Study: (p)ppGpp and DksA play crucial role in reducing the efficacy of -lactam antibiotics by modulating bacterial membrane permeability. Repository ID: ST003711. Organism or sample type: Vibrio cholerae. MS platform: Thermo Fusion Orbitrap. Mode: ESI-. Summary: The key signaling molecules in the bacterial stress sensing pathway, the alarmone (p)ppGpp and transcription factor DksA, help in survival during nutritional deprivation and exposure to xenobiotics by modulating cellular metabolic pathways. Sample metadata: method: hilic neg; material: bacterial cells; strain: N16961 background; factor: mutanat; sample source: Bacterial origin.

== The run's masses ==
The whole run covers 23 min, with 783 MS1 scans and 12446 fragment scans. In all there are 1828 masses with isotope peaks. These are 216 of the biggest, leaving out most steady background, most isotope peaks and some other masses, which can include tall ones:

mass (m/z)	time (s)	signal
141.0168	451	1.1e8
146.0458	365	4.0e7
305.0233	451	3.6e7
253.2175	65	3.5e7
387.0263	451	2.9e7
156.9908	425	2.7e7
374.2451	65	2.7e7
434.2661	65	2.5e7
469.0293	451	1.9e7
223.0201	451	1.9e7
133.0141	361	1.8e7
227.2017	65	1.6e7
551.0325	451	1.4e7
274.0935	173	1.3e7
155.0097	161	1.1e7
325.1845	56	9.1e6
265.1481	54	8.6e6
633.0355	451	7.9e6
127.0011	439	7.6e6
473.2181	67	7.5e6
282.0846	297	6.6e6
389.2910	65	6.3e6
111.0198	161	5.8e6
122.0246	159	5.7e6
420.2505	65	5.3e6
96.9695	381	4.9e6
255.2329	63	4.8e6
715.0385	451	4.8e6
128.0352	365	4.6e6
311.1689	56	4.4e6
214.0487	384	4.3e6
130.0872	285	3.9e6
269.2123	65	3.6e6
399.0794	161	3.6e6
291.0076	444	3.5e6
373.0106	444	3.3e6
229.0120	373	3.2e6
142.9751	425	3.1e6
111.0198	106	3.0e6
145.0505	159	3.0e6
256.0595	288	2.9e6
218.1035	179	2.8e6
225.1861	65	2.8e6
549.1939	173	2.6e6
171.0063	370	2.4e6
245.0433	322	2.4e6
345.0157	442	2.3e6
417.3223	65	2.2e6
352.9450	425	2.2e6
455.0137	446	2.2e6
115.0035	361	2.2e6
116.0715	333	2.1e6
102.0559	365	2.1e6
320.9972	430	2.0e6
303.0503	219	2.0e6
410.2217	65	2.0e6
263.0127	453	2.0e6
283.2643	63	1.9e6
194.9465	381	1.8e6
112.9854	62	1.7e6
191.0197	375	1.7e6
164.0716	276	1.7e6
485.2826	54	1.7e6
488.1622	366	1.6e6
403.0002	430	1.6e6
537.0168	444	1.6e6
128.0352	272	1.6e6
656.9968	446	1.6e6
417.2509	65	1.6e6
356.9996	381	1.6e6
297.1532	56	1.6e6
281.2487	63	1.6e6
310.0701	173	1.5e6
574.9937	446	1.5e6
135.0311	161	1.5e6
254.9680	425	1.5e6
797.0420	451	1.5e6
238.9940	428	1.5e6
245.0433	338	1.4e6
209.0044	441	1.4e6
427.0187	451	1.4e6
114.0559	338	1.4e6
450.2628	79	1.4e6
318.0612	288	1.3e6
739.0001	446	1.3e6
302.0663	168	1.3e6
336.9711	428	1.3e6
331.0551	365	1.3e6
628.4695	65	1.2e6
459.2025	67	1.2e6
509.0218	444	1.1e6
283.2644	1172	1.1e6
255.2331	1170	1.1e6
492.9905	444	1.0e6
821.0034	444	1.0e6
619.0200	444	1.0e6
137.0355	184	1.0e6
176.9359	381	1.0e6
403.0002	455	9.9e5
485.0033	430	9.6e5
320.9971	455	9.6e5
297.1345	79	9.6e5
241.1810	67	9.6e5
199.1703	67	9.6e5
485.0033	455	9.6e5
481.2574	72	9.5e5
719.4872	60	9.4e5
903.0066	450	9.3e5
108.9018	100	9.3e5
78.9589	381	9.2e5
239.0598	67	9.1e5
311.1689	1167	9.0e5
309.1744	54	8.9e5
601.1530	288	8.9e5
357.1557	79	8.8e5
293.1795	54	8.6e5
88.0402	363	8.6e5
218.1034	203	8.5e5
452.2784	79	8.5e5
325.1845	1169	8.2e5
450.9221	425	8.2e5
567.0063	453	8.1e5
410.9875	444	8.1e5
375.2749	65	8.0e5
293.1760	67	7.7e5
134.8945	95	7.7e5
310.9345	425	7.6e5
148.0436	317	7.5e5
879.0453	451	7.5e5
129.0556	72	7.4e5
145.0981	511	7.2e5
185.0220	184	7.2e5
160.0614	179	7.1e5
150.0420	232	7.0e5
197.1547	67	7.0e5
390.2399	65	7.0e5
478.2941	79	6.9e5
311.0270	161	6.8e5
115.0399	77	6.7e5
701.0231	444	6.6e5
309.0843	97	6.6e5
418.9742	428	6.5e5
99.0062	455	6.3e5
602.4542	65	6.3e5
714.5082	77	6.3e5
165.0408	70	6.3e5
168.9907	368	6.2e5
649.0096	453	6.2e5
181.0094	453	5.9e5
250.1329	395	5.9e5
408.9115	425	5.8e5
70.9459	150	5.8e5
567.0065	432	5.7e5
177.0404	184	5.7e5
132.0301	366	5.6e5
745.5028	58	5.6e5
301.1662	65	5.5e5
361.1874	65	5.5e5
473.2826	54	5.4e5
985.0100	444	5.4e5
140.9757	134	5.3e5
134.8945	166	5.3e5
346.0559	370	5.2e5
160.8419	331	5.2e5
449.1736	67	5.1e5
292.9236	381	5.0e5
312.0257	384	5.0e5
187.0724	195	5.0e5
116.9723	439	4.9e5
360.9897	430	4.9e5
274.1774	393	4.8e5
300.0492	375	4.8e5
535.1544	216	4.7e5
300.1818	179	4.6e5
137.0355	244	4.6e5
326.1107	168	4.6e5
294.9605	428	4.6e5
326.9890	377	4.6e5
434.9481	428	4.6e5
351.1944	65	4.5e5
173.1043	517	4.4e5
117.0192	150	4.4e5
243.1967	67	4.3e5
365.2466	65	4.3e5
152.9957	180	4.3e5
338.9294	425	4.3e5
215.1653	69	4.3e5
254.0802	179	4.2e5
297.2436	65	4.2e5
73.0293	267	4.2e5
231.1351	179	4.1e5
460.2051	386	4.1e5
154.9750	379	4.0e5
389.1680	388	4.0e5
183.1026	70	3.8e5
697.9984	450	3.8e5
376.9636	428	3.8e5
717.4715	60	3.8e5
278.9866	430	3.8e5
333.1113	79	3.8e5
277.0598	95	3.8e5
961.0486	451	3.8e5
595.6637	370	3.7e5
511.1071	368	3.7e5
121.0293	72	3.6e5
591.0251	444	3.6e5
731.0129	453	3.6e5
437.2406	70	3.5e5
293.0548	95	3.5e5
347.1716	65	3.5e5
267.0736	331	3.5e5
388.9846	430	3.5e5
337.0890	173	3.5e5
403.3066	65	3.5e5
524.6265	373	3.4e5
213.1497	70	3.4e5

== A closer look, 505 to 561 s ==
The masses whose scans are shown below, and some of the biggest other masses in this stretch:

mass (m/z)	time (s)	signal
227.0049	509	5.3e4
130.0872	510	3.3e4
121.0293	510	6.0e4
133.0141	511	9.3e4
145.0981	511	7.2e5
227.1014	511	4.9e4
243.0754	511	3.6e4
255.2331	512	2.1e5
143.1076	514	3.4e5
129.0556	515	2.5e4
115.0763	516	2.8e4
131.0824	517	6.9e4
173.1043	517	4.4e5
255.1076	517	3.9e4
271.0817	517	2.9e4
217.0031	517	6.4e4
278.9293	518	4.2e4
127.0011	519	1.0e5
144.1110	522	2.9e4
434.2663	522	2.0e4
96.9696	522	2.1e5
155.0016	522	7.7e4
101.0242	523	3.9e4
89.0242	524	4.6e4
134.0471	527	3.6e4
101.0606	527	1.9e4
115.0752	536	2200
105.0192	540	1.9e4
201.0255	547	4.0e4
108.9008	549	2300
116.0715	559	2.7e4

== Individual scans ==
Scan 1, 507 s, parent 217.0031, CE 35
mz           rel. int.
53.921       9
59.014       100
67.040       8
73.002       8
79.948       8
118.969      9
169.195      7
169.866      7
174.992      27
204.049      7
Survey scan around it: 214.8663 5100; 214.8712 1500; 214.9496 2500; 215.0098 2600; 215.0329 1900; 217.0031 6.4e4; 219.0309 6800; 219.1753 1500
Precursor loses C2H2O to 174.992. Candidate ion formulas, none certain: C4H11O6P2- 0.10.

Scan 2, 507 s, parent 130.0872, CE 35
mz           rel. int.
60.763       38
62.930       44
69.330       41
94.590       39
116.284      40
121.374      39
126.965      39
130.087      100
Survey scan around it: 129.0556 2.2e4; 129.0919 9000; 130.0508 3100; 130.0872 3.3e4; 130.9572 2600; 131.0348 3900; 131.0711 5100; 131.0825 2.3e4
Best ion formula, uncertain: C6H12NO2-. This scan alone may not settle the call. Much of the strong signal is not assigned to this ion.

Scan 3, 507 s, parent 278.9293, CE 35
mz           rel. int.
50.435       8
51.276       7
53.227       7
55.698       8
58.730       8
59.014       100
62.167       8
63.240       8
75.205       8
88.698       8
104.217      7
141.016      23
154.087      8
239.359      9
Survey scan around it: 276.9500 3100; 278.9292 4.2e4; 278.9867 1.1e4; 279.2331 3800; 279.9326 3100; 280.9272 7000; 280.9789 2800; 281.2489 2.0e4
Reads as salt cluster ion (C4H6O8ClNaK-). This scan alone may not settle the call. Confidence 0.94.

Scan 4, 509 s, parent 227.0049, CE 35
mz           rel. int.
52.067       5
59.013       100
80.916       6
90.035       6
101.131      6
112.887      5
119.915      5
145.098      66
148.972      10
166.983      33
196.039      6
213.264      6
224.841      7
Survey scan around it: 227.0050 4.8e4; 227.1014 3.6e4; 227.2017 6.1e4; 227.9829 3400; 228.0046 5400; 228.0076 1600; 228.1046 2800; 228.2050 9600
Precursor loses C2H4O2 to 166.983. The spectrum may be mixed.

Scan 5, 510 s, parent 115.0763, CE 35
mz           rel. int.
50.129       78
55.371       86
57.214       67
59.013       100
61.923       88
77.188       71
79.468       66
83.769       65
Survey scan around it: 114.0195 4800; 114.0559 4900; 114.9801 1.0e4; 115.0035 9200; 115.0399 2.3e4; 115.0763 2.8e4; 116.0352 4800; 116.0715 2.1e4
Composition C6H11O2-; not identified further. This scan alone may not settle the call. Much of the strong signal is not assigned to this ion. The spectrum may be mixed.

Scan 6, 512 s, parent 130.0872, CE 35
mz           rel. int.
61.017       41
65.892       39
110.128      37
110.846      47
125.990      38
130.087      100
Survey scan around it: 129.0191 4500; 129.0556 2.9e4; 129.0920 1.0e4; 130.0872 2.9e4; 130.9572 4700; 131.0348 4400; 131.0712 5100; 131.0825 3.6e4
Best ion formula, uncertain: C6H12NO2-. Much of the strong signal is not assigned to this ion.

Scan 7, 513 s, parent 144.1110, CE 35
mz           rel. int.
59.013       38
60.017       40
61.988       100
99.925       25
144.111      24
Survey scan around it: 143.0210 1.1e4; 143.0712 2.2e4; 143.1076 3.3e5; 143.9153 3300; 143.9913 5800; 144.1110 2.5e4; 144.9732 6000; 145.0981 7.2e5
Composition C8H15O2-; not identified further. What was isolated is the M+1 isotope of that ion.

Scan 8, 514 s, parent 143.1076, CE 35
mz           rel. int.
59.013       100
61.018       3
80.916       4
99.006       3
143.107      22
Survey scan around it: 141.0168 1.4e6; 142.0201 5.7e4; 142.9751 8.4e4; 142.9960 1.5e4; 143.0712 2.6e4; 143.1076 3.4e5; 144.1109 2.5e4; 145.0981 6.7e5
C8H15O2-; most likely C8H16O2 as [M-H]-. No structure assigned. This scan alone may not settle the call. Confidence 0.71.
Candidates for C8H16O2 [M-H]-, with the chance of each:
- Hexyl acetate, CCCCCCOC(C)=O: 22%
- other: 78%
Peaks:
- 59.013 C2H3O2-
- 143.107 C8H15O2- precursor

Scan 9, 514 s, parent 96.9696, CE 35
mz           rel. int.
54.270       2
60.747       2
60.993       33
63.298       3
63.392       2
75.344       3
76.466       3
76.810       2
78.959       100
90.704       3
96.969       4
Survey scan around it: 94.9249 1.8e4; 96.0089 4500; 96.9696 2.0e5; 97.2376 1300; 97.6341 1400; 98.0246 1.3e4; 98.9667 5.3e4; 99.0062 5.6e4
CH2ClO3-; most likely CH3ClO3 as [M-H]-. No structure assigned. This scan alone may not settle the call. Confidence 0.72.
Candidates, with the chance of each:
- chloromethanetriol, OC(O)(O)Cl as [M-H]-: 25%
- Carbonic acid, O=C(O)O as [M+Cl]-: 4%
- other: 71%
Peaks:
- 60.993 CHO3-
- 78.959 CClO2-
- 96.969 CH2ClO3- precursor

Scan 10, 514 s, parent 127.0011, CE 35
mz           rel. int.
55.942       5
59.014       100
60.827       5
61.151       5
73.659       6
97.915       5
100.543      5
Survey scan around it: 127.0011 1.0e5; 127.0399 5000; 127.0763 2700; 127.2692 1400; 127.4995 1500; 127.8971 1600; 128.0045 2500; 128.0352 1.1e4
Best ion formula, uncertain: C3H4NaO4-. This ion alone may not settle the call. Confidence 0.85.
Peaks:
- 59.014 C2H3O2-

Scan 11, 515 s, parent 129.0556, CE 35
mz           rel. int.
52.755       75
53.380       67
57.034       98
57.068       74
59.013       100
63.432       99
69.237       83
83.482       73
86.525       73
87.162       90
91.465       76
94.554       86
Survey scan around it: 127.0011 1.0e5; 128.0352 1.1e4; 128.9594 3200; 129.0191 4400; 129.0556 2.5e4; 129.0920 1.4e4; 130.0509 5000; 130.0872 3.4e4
Composition C6H9O3-; not identified further. Much of the strong signal is not assigned to this ion.

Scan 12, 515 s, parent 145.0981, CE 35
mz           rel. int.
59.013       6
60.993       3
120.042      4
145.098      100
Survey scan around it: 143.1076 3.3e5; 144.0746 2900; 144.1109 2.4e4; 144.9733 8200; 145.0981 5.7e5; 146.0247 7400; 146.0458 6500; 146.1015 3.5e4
C6H13N2O2-; most likely C6H14N2O2 as [M-H]-. No structure assigned. Confidence 0.86.
Peaks:
- 59.013 C2H3O2-
- 145.098 C6H13N2O2- precursor

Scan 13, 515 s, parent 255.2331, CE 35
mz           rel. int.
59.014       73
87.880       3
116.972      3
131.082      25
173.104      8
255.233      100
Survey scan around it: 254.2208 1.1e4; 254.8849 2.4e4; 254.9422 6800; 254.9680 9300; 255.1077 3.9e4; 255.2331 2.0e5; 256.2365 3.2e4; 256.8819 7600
C16H31O2-; most likely C16H32O2 as [M-H]-. No structure assigned. Confidence 0.75.
Candidates for C16H32O2 [M-H]-, with the chance of each:
- Palmitic acid, CCCCCCCCCCCCCCCC(=O)O: 16%
- Tetradecyl acetate, CCCCCCCCCCCCCCOC(C)=O: 5%
- 3,13-dimethyltetradecanoic acid, CC(C)CCCCCCCCCC(C)CC(=O)O: 4%
- 3,5-dimethyl-tetradecanoic acid, CCCCCCCCCC(C)CC(C)CC(=O)O: 3%
- other: 72%
Peaks:
- 59.014 C2H3O2-
- 255.233 C16H31O2- precursor

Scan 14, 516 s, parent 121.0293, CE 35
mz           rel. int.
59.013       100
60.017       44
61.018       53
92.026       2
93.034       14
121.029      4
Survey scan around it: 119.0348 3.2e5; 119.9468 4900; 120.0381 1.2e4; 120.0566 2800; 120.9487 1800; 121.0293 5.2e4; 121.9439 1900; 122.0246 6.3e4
C7H5O2-; most likely C7H6O2 as [M-H]-. No structure assigned.

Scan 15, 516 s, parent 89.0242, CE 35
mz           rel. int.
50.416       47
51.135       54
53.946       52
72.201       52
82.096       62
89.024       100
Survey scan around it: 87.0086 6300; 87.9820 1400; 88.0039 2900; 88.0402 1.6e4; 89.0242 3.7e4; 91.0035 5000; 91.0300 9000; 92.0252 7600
Composition C3H5O3-; not identified further. This scan alone may not settle the call. Much of the strong signal is not assigned to this ion.

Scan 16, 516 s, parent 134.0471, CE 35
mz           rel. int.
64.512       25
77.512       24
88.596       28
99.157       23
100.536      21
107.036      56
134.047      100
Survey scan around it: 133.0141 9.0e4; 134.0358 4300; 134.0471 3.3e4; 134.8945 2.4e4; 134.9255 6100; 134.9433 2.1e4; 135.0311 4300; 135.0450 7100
Composition C5H4N5-; not identified further. This scan alone may not settle the call.

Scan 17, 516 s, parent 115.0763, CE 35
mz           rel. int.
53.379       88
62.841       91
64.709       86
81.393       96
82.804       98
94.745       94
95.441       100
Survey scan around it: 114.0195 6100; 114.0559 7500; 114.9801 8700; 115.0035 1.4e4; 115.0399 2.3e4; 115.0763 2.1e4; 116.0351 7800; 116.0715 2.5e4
Best ion formula, uncertain: C6H11O2-. This scan alone may not settle the call. Much of the strong signal is not assigned to this ion. The spectrum may be mixed.

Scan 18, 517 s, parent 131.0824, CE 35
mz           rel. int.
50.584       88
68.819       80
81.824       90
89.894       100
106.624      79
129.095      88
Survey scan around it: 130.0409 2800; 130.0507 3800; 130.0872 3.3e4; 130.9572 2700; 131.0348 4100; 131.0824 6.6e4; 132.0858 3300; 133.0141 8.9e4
Composition C5H11N2O2-; not identified further. May be an in-source fragment. Much of the strong signal is not assigned to this ion.

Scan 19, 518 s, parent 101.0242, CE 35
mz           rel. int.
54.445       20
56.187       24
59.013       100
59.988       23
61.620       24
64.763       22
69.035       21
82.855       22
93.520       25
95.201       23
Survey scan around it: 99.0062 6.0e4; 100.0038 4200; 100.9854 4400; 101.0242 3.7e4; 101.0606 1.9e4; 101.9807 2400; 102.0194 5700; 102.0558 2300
C4H5O3-; most likely C4H6O3 as [M-H]-. No structure assigned. Much of the strong signal is not assigned to this ion.

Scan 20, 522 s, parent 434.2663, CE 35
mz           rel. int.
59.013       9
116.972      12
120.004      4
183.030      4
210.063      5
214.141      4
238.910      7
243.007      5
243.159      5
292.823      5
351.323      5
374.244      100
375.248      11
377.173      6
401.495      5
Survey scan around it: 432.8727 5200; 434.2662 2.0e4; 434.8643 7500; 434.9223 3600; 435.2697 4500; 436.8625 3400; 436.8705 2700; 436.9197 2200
Best ion formula, uncertain: C23H36N3O5-. This scan alone may not settle the call. Confidence 0.88.
Peaks:
- 59.013 C2H3O2-
- 243.159 C13H23O4-
- 374.244 C21H32N3O3-

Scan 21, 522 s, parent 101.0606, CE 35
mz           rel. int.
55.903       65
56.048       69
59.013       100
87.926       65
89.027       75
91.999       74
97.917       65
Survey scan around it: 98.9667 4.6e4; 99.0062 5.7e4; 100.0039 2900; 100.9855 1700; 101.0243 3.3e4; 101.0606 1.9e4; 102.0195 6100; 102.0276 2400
Best ion formula, uncertain: C5H9O2-. Much of the strong signal is not assigned to this ion. The spectrum may be mixed.

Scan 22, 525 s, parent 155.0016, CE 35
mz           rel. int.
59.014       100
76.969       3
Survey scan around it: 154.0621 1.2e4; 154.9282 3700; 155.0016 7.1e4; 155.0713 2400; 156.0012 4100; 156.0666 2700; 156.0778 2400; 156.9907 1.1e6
Best ion formula, uncertain: C3H7O5S-. The call may need more than this one scan. Confidence 0.84.
Candidates for C3H8O5S [M-H]-, with the chance of each:
- LLQ, O=S(=O)(O)CC(O)CO: 45%
- 2,2-dihydroxypropane-1-sulfonic acid, CC(O)(O)CS(=O)(=O)O: 3%
- other: 52%
Peaks:
- 59.014 C2H3O2-

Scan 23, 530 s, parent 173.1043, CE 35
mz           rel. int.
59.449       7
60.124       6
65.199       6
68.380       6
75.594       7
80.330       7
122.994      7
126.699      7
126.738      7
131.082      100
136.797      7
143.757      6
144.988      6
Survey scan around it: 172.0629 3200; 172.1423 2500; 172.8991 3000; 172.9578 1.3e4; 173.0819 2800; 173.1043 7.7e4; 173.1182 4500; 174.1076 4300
C6H13N4O2-; most likely C6H14N4O2 as [M-H]-. No structure assigned. Confidence 0.94. Likely class: Carboxylic acids and derivatives.
Candidates for C6H14N4O2 [M-H]-, with the chance of each:
- Arginine, NC(N)=NCCCC(N)C(=O)O: 32%
- other: 68%
Peaks:
- 131.082 C5H11N2O2-

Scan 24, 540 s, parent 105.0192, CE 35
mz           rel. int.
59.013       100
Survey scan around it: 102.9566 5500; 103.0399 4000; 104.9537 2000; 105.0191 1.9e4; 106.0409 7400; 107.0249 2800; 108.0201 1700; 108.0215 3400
Composition C3H5O4-; not identified further. This scan alone may not settle the call. Confidence 0.93.
Peaks:
- 59.013 C2H3O2-

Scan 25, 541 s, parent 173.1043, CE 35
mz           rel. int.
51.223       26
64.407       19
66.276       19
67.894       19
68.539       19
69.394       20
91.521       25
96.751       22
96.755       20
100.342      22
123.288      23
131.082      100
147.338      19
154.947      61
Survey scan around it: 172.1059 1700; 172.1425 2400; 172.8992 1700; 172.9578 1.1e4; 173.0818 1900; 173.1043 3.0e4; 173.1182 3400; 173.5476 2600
C6H13N4O2-; most likely C6H14N4O2 as [M-H]-. No structure assigned. Much of the strong signal is not assigned to this ion.

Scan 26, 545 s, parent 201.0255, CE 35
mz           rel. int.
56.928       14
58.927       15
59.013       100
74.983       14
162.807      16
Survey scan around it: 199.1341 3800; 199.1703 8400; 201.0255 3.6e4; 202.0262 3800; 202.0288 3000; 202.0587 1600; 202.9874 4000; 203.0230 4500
Reads as inorganic or metal-containing ion. Confidence 0.65.

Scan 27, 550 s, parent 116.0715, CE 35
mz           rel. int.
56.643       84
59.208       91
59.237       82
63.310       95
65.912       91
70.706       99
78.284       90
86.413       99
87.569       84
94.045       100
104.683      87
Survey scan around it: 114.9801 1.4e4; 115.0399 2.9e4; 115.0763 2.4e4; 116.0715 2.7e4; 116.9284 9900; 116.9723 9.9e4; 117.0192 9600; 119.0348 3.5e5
Best ion formula, uncertain: C5H10NO2-. This scan alone may not settle the call. Much of the strong signal is not assigned to this ion.

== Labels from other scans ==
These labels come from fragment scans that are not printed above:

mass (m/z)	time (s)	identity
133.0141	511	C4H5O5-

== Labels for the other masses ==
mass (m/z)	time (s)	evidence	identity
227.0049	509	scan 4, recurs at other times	unassigned (perhaps background, or a peak's tail)
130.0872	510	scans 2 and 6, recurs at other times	tentatively C6H12NO2- (the spectrum may be mixed) (perhaps background, or a peak's tail)
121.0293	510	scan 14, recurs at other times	probably C7H6O2 [M-H]- (perhaps background, or a peak's tail)
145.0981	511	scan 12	probably C6H14N2O2 [M-H]-
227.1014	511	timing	probably [M-H+CH3COONa]- of the molecule that gives 145.0981 (C6H14N2O2)
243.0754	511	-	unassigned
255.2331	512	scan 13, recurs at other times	probably C16H32O2 [M-H]- (perhaps background, or a peak's tail)
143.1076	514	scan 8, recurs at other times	probably C8H16O2 [M-H]- (perhaps background, or a peak's tail)
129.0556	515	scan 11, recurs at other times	probably C6H9O3- (the spectrum may be mixed) (perhaps background, or a peak's tail)
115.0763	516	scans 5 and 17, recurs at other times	probably C6H11O2- (the spectrum may be mixed) (perhaps background, or a peak's tail)
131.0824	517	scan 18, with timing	C5H11N2O2-, probably an in-source fragment of the molecule that gives 173.1043 (C6H14N4O2)
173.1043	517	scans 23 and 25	probably C6H14N4O2 [M-H]-
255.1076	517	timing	probably [M-H+CH3COONa]- of the molecule that gives 173.1043 (C6H14N4O2)
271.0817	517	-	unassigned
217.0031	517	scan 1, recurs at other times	unassigned (perhaps background, or a peak's tail)
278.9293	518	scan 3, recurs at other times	probably a salt cluster ion (perhaps background, or a peak's tail)
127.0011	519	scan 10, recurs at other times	tentatively C3H4NaO4- (perhaps background, or a peak's tail)
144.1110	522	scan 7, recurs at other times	perhaps an isotope peak of C8H15O2- (perhaps background, or a peak's tail)
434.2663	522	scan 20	tentatively C23H36N3O5-
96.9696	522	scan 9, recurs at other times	probably CH3ClO3 [M-H]- (perhaps background, or a peak's tail)
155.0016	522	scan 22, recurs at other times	tentatively C3H7O5S- (perhaps background, or a peak's tail)
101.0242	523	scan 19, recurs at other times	probably C4H6O3 [M-H]- (the spectrum may be mixed) (perhaps background, or a peak's tail)
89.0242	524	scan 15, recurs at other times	probably C3H5O3- (the spectrum may be mixed) (perhaps background, or a peak's tail)
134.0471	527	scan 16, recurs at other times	probably C5H4N5- (perhaps background, or a peak's tail)
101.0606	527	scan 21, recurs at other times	tentatively C5H9O2- (the spectrum may be mixed) (perhaps background, or a peak's tail)
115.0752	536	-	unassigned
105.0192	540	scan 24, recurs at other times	probably C3H5O4- (perhaps background, or a peak's tail)
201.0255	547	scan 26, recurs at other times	probably an inorganic or metal-containing ion (perhaps background, or a peak's tail)
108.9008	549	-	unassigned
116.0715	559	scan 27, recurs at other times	tentatively C5H10NO2- (the spectrum may be mixed) (perhaps background, or a peak's tail)

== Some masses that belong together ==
- At 511 s, 2 masses probably come from one molecule, C6H14N2O2: 145.0981 [M-H]- and 227.1014 [M-H+CH3COONa]-.
- At 517 s, 3 masses probably come from one molecule, C6H14N4O2: 173.1043 [M-H]-, 255.1076 [M-H+CH3COONa]- and 131.0824 fragment.